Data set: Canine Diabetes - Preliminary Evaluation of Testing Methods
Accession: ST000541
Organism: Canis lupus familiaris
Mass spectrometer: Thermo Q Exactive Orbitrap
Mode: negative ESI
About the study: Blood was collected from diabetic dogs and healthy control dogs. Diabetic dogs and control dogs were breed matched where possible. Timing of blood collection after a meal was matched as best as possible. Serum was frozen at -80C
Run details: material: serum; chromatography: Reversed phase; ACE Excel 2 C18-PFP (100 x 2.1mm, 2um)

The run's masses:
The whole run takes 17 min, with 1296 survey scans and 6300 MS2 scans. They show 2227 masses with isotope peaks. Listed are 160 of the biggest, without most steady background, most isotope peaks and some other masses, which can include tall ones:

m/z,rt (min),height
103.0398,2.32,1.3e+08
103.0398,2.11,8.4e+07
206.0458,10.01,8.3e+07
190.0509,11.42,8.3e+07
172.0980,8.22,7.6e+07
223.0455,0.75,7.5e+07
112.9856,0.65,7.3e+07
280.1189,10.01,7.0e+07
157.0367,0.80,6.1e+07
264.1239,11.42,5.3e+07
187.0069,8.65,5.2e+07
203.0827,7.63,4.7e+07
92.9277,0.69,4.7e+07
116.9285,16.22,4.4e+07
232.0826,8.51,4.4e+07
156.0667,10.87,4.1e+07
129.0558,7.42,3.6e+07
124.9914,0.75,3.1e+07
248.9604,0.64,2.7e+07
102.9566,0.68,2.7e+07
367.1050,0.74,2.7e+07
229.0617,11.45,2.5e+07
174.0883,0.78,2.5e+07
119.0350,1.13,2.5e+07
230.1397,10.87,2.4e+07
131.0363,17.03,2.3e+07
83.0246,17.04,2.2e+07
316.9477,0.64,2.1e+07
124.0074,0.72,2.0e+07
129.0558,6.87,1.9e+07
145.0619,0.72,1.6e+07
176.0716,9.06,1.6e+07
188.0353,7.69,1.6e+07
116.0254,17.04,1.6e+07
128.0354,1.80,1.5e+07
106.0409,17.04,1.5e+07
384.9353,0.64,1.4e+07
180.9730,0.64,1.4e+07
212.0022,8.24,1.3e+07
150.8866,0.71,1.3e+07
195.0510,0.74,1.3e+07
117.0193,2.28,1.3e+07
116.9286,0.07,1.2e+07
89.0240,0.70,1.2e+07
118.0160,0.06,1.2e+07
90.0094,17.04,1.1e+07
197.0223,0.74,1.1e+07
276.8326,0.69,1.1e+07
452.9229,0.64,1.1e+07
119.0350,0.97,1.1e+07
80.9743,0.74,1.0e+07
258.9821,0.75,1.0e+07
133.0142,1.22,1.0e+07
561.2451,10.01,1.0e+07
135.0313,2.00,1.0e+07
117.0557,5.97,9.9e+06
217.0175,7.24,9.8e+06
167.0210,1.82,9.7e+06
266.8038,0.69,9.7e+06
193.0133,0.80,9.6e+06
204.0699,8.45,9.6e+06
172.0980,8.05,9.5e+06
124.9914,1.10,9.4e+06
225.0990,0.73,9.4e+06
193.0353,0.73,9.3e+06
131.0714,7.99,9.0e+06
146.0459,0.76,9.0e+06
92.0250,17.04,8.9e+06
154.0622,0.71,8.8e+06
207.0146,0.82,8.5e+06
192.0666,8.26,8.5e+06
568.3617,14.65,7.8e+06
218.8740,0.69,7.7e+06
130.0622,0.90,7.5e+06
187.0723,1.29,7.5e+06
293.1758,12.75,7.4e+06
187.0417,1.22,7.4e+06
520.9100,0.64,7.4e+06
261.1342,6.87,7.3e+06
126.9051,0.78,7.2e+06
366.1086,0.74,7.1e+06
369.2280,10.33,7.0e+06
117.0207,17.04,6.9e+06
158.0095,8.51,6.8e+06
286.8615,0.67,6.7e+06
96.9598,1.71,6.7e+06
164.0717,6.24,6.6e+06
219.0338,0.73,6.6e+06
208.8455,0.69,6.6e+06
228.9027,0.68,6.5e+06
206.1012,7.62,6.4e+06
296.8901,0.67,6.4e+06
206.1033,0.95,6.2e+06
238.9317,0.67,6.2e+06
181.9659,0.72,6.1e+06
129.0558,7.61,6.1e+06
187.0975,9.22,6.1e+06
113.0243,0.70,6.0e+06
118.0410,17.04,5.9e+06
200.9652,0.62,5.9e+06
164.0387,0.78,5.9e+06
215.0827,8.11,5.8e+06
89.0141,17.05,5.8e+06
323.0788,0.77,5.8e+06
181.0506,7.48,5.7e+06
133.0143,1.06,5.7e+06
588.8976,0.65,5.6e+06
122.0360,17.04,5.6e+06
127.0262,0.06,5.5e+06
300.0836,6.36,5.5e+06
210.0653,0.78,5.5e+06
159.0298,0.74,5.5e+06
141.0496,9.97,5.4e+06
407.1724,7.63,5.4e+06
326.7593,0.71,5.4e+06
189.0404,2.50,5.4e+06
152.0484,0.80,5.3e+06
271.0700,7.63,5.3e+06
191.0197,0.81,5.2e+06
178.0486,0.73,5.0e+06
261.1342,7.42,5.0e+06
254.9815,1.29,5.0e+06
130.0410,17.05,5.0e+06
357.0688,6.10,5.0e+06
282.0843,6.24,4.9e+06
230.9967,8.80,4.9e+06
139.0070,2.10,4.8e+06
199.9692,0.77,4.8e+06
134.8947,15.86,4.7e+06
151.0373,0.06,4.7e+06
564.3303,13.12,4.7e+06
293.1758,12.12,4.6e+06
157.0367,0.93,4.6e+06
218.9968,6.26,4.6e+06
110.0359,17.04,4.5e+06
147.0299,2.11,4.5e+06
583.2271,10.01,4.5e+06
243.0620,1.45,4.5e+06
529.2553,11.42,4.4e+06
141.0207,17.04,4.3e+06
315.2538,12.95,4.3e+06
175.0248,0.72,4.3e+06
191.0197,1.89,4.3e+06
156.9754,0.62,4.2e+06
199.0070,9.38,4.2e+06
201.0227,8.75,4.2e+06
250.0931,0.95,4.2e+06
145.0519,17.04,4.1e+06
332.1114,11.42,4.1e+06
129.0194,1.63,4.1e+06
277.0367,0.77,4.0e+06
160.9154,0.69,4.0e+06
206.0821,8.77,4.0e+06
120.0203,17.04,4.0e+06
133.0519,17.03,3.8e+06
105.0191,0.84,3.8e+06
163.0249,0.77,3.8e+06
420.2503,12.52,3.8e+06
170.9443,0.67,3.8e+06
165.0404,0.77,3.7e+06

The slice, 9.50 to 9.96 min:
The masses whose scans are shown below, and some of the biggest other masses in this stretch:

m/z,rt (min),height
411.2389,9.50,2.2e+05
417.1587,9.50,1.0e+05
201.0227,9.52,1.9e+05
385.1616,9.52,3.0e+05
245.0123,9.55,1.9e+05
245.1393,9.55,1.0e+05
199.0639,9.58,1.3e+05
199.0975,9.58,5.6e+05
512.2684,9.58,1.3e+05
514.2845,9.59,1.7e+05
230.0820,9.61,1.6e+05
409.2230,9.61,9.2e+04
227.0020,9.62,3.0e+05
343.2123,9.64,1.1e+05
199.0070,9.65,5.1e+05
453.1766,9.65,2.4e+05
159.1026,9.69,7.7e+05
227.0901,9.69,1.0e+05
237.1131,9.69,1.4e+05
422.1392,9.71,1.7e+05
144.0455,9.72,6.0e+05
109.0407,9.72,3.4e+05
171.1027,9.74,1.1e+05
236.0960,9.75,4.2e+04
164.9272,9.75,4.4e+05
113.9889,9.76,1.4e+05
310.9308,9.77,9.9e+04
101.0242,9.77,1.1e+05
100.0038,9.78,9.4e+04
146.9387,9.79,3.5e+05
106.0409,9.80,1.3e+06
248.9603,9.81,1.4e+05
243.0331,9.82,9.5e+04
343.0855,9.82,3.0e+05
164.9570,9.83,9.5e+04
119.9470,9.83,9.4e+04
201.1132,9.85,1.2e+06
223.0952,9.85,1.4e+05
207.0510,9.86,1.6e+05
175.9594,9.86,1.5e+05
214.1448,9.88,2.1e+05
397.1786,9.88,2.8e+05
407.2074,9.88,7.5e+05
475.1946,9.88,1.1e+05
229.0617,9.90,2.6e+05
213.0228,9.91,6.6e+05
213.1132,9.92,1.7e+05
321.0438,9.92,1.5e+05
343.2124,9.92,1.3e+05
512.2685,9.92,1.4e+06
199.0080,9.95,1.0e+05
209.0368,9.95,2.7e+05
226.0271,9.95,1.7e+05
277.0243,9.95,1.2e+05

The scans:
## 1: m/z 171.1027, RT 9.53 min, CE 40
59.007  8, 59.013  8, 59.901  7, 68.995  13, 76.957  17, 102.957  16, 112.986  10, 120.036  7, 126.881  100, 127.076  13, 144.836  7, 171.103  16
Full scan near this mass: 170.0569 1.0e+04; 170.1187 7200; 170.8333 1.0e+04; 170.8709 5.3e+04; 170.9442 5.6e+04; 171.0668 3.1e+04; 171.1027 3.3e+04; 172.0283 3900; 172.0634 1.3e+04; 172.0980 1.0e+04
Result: Best ion formula, uncertain: C9H15O3-. The call may need more than this one scan. Much of the strong signal is not assigned to this ion. The spectrum may be mixed.

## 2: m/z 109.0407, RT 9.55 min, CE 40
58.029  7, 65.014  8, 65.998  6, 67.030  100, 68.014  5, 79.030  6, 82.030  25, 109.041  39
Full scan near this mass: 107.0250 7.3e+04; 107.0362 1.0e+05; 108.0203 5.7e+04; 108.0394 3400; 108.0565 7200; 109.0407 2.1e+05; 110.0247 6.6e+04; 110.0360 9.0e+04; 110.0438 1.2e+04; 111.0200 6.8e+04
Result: Ion C5H5N2O-, likely [M-H]- of C5H6N2O; structure open.
Chance of each structure for C5H6N2O [M-H]-:
0.43 N-[(Z)-2-cyanoethenyl]acetamide, CC(=O)NC=CC#N
0.08 N-(1-cyanoethenyl)acetamide, C=C(C#N)NC(C)=O
0.49 other
Peaks:
109.041 C5H5N2O- (precursor)
82.030 C4H4NO- loss of HCN
79.030 C4H3N2- loss of CH2O
68.014 C3H2NO- loss of C2H3N
67.030 C3H3N2- loss of C2H2O
65.998 C3NO- loss of C2H5N
65.014 C3HN2- loss of C2H4O

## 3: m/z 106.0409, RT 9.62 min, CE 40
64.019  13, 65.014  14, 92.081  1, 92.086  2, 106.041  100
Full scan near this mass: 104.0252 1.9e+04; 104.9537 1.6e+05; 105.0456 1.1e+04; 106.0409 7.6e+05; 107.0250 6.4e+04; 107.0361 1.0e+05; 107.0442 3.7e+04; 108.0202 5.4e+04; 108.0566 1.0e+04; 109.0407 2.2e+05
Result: Ion C5H4N3-, likely [M-H]- of C5H5N3; structure open.
Chance of each structure for C5H5N3 [M-H]-:
0.06 2-(1-aminoethylidene)propanedinitrile, CC(N)=C(C#N)C#N
0.05 CC(CC#N)=NC#N (in silico)
0.89 other
Peaks:
106.041 C5H4N3- (precursor)
65.014 C3HN2- loss of C2H3N
64.019 C4H2N- loss of CH2N2

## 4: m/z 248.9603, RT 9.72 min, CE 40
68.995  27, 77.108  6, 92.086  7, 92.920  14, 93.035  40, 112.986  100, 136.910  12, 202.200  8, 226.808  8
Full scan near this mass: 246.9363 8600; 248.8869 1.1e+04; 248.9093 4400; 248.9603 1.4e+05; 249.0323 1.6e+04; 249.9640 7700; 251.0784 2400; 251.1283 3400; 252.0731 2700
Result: Reads as inorganic or metal-containing ion. A better scan would help confirm this.

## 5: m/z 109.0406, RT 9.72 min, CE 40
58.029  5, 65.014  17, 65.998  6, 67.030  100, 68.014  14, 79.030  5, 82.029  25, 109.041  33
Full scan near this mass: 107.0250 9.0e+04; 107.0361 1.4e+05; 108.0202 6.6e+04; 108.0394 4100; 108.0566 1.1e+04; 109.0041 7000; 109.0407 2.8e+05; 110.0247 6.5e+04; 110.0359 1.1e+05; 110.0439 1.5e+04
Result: Ion C5H5N2O-, likely [M-H]- of C5H6N2O; structure open.
Chance of each structure for C5H6N2O [M-H]-:
0.30 N-[(Z)-2-cyanoethenyl]acetamide, CC(=O)NC=CC#N
0.08 N-(1-cyanoethenyl)acetamide, C=C(C#N)NC(C)=O
0.04 1-acetylaziridine-2-carbonitrile, CC(=O)N1CC1C#N
0.03 2-(2,5-dihydro-1,2-oxazol-3-yl)acetonitrile, N#CCC1=CCON1
0.55 other
Peaks:
109.041 C5H5N2O- (precursor)
82.029 C4H4NO- loss of HCN
79.030 C4H3N2- loss of CH2O
68.014 C3H2NO- loss of C2H3N
67.030 C3H3N2- loss of C2H2O
65.998 C3NO- loss of C2H5N
65.014 C3HN2- loss of C2H4O

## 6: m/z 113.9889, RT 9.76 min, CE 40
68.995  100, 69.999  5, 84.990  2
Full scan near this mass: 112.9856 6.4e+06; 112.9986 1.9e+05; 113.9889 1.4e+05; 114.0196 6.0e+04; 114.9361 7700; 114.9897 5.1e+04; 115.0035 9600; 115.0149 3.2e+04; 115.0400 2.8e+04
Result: Likely Trifluoroacetic acid, O=C(O)C(F)(F)F (C2HF3O2, [M-H]-). Class: Carboxylic acids and derivatives. The selected precursor is its M+1 isotope peak.

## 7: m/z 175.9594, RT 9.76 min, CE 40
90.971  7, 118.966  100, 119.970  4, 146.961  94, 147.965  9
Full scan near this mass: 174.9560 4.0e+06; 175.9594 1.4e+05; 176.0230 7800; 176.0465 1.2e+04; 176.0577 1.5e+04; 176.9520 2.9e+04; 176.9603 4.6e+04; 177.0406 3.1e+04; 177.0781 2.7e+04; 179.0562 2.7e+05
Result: Reads as inorganic or metal-containing ion.

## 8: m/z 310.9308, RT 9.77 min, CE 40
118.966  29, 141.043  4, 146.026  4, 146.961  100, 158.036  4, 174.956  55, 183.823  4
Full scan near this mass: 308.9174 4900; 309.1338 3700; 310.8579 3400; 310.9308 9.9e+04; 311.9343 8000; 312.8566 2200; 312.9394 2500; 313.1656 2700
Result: Reads as inorganic or metal-containing ion.

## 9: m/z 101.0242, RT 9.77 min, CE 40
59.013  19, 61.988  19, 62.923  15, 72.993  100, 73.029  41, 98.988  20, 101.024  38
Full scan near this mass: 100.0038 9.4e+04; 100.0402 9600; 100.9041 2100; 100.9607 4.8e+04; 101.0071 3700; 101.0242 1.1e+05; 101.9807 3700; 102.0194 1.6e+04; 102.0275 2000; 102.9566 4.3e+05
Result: Best ion formula, uncertain: C4H5O3-.
Peaks:
101.024 C4H5O3- (precursor)
73.029 C3H5O2- loss of CO
72.993 C2HO3- loss of C2H4
59.013 C2H3O2- loss of C2H2O

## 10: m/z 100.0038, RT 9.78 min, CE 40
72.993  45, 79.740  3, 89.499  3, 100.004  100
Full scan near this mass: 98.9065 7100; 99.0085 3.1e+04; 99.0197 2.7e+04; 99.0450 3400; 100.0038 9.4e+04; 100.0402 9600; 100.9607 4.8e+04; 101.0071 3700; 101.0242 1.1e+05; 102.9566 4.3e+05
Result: The ion is C3H2NO3-. A better scan would help confirm this.
Peaks:
100.004 C3H2NO3- (precursor)
72.993 C2HO3- loss of HCN

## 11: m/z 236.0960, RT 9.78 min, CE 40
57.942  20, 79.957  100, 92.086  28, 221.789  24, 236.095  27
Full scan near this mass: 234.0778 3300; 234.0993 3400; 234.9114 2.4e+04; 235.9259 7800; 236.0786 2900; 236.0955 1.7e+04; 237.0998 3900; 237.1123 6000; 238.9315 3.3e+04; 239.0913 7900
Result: Ion C9H18NO4S-, likely [M-H]- of C9H19NO4S; structure open. A better scan would help confirm this.
Chance of each structure for C9H19NO4S [M-H]-:
0.10 3-(cyclohexylamino)-2-hydroxy-1-propanesulfonic acid, O=S(=O)(O)CC(O)CNC1CCCCC1
0.90 other

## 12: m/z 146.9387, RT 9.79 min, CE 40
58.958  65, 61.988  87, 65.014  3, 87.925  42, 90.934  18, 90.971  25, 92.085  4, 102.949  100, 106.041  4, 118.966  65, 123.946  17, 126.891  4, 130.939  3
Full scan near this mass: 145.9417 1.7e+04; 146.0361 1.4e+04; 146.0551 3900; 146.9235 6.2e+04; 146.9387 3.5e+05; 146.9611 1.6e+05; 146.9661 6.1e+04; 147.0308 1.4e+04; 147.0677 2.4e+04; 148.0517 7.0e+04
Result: Reads as inorganic or metal-containing ion.

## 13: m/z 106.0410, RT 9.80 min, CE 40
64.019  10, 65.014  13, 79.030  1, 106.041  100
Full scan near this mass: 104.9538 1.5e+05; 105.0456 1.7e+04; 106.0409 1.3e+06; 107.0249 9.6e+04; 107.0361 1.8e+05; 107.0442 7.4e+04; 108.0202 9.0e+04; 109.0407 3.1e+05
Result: Ion C5H4N3-, likely [M-H]- of C5H5N3; structure open.
Chance of each structure for C5H5N3 [M-H]-:
0.06 2-(1-aminoethylidene)propanedinitrile, CC(N)=C(C#N)C#N
0.05 CC(CC#N)=NC#N (in silico)
0.89 other
Peaks:
106.041 C5H4N3- (precursor)
79.030 C4H3N2- loss of HCN
65.014 C3HN2- loss of C2H3N
64.019 C4H2N- loss of CH2N2

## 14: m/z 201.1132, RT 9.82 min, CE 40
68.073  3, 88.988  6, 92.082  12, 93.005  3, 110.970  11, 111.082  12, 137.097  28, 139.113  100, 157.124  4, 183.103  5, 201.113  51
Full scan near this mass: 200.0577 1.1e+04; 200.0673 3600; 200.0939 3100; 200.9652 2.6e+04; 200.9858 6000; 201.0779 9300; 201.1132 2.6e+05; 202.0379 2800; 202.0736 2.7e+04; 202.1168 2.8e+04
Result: Ion C10H17O4-, likely [M-H]- of C10H18O4; structure open. A better scan would help confirm this.
Peaks:
201.113 C10H17O4- (precursor)
183.103 C10H15O3- loss of H2O
157.124 C9H17O2- loss of CO2
139.113 C9H15O- loss of CH2O3
137.097 C9H13O- loss of CH2O2 + H2O
111.082 C7H11O- loss of C3H6O3
88.988 C2HO4-

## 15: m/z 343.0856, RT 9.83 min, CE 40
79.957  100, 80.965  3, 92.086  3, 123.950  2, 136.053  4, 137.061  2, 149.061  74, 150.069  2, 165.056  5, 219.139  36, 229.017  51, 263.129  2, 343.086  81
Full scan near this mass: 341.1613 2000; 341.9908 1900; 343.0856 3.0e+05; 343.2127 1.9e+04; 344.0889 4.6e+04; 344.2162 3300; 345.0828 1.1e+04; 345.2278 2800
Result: Ion C15H19O7S-, likely [M-H]- of C15H20O7S; structure open.
Chance of each structure for C15H20O7S [M-H]-:
0.50 gamma-CEHC sulfate, Cc1c(OS(=O)(=O)O)cc2c(c1C)OC(C)(CCC(=O)O)CC2
0.50 other
Peaks:
343.086 C15H19O7S- (precursor)
229.017 C9H9O5S-
219.139 C14H19O2-
165.056 C9H9O3-
149.061 C9H9O2-

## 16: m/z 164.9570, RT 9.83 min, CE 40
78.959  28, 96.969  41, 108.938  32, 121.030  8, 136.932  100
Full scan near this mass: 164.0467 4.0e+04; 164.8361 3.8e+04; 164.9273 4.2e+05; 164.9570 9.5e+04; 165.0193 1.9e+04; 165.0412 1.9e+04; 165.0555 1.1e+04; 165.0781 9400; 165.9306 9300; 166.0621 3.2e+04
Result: Reads as inorganic or metal-containing ion. The spectrum may be mixed.

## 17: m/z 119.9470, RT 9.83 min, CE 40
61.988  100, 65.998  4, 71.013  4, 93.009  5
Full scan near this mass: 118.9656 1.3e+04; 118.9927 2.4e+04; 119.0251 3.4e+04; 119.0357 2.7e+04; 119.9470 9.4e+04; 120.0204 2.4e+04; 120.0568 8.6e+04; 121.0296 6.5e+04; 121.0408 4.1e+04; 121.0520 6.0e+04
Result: Reads as inorganic or metal-containing ion. The spectrum may be mixed.

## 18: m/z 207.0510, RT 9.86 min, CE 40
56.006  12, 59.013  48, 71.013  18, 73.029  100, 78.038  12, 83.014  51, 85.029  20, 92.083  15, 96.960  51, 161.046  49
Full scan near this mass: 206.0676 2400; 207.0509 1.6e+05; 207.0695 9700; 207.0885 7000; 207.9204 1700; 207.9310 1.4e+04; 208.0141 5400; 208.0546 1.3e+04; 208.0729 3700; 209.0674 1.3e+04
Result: The ion is C7H11O7-.
Peaks:
161.046 C6H9O5- loss of CH2O2
85.029 C4H5O2-
83.014 C4H3O2-
73.029 C3H5O2-
71.013 C3H3O2-
59.013 C2H3O2-

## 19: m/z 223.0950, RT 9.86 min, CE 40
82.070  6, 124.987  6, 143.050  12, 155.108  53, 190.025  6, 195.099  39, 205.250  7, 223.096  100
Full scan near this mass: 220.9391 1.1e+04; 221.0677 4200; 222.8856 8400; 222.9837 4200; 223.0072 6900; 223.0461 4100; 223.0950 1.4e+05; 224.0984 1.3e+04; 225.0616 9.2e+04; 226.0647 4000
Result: Comes out with scan 14, and the two masses fit one molecule, C10H18O4, as [M-H]- there and [M+Na-2H]- here. The ion is then C10H16NaO4-.
Peaks:
223.096 C10H16NaO4- (precursor)
195.099 C9H16NaO3- loss of CO
155.108 C9H15O2- loss of CHNaO2

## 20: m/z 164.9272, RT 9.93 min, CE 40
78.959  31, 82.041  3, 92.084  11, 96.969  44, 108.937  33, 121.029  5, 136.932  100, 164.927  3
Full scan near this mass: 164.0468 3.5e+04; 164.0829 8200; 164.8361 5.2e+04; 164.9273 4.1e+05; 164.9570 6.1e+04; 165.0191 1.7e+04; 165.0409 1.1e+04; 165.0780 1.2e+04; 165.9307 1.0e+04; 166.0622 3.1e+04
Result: Reads as inorganic or metal-containing ion.

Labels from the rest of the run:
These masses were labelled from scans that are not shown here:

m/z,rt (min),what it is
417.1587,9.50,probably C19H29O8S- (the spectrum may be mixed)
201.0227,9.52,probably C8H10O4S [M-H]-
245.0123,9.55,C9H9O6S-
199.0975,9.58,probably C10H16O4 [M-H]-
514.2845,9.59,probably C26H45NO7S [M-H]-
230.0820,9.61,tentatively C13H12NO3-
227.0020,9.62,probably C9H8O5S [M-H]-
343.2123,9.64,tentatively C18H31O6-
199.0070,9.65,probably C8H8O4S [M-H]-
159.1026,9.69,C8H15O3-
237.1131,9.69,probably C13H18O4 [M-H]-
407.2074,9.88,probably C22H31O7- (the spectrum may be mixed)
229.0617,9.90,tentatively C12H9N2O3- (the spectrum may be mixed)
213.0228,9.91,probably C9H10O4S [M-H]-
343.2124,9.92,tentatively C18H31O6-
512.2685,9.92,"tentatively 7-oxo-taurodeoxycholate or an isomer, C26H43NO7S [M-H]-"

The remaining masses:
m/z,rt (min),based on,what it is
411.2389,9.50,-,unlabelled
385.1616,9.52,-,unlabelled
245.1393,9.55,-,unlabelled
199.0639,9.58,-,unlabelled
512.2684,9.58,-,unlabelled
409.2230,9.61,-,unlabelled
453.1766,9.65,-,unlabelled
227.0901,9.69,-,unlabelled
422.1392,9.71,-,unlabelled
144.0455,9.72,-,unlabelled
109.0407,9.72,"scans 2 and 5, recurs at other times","probably C5H6N2O [M-H]- (perhaps background, or a peak's tail)"
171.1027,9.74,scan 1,tentatively C9H15O3- (the spectrum may be mixed)
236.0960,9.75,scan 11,probably C9H19NO4S [M-H]-
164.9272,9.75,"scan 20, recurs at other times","probably an inorganic or metal-containing ion (perhaps background, or a peak's tail)"
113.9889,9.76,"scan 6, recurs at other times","perhaps an isotope peak of C2F3O2- (perhaps background, or a peak's tail)"
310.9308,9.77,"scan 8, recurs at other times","probably an inorganic or metal-containing ion (perhaps background, or a peak's tail)"
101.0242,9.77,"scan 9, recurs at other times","tentatively C4H5O3- (perhaps background, or a peak's tail)"
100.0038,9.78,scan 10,probably C3H2NO3-
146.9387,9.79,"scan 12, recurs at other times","probably an inorganic or metal-containing ion (perhaps background, or a peak's tail)"
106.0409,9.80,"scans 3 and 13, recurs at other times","probably C5H5N3 [M-H]- (perhaps background, or a peak's tail)"
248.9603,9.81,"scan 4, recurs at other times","probably an inorganic or metal-containing ion (perhaps background, or a peak's tail)"
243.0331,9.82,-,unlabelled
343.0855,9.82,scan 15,probably C15H20O7S [M-H]-
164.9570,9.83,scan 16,probably an inorganic or metal-containing ion
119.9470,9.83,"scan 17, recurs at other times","probably an inorganic or metal-containing ion (perhaps background, or a peak's tail)"
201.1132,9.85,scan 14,probably C10H18O4 [M-H]-
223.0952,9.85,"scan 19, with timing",probably [M+Na-2H]- of the molecule that gives 201.1132 (C10H18O4)
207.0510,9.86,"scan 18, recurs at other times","C7H11O7- (perhaps background, or a peak's tail)"
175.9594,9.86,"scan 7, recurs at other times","probably an inorganic or metal-containing ion (perhaps background, or a peak's tail)"
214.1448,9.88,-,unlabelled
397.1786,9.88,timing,probably [M+Cl]- of the molecule that gives 407.2074 (C21H30O5)
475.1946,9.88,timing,probably [M+HCOO+HCOONa]- of the molecule that gives 407.2074 (C21H30O5)
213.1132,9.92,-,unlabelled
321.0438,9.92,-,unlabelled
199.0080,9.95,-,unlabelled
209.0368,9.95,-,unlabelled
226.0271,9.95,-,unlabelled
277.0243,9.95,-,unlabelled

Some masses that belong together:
- At 9.85 min, 2 masses probably come from one molecule, C10H18O4: 201.1132 [M-H]- and 223.0952 [M+Na-2H]-.
- At 9.88 min, 3 masses probably come from one molecule, C21H30O5: 407.2074 [M+HCOO]-, 397.1786 [M+Cl]- and 475.1946 [M+HCOO+HCOONa]-.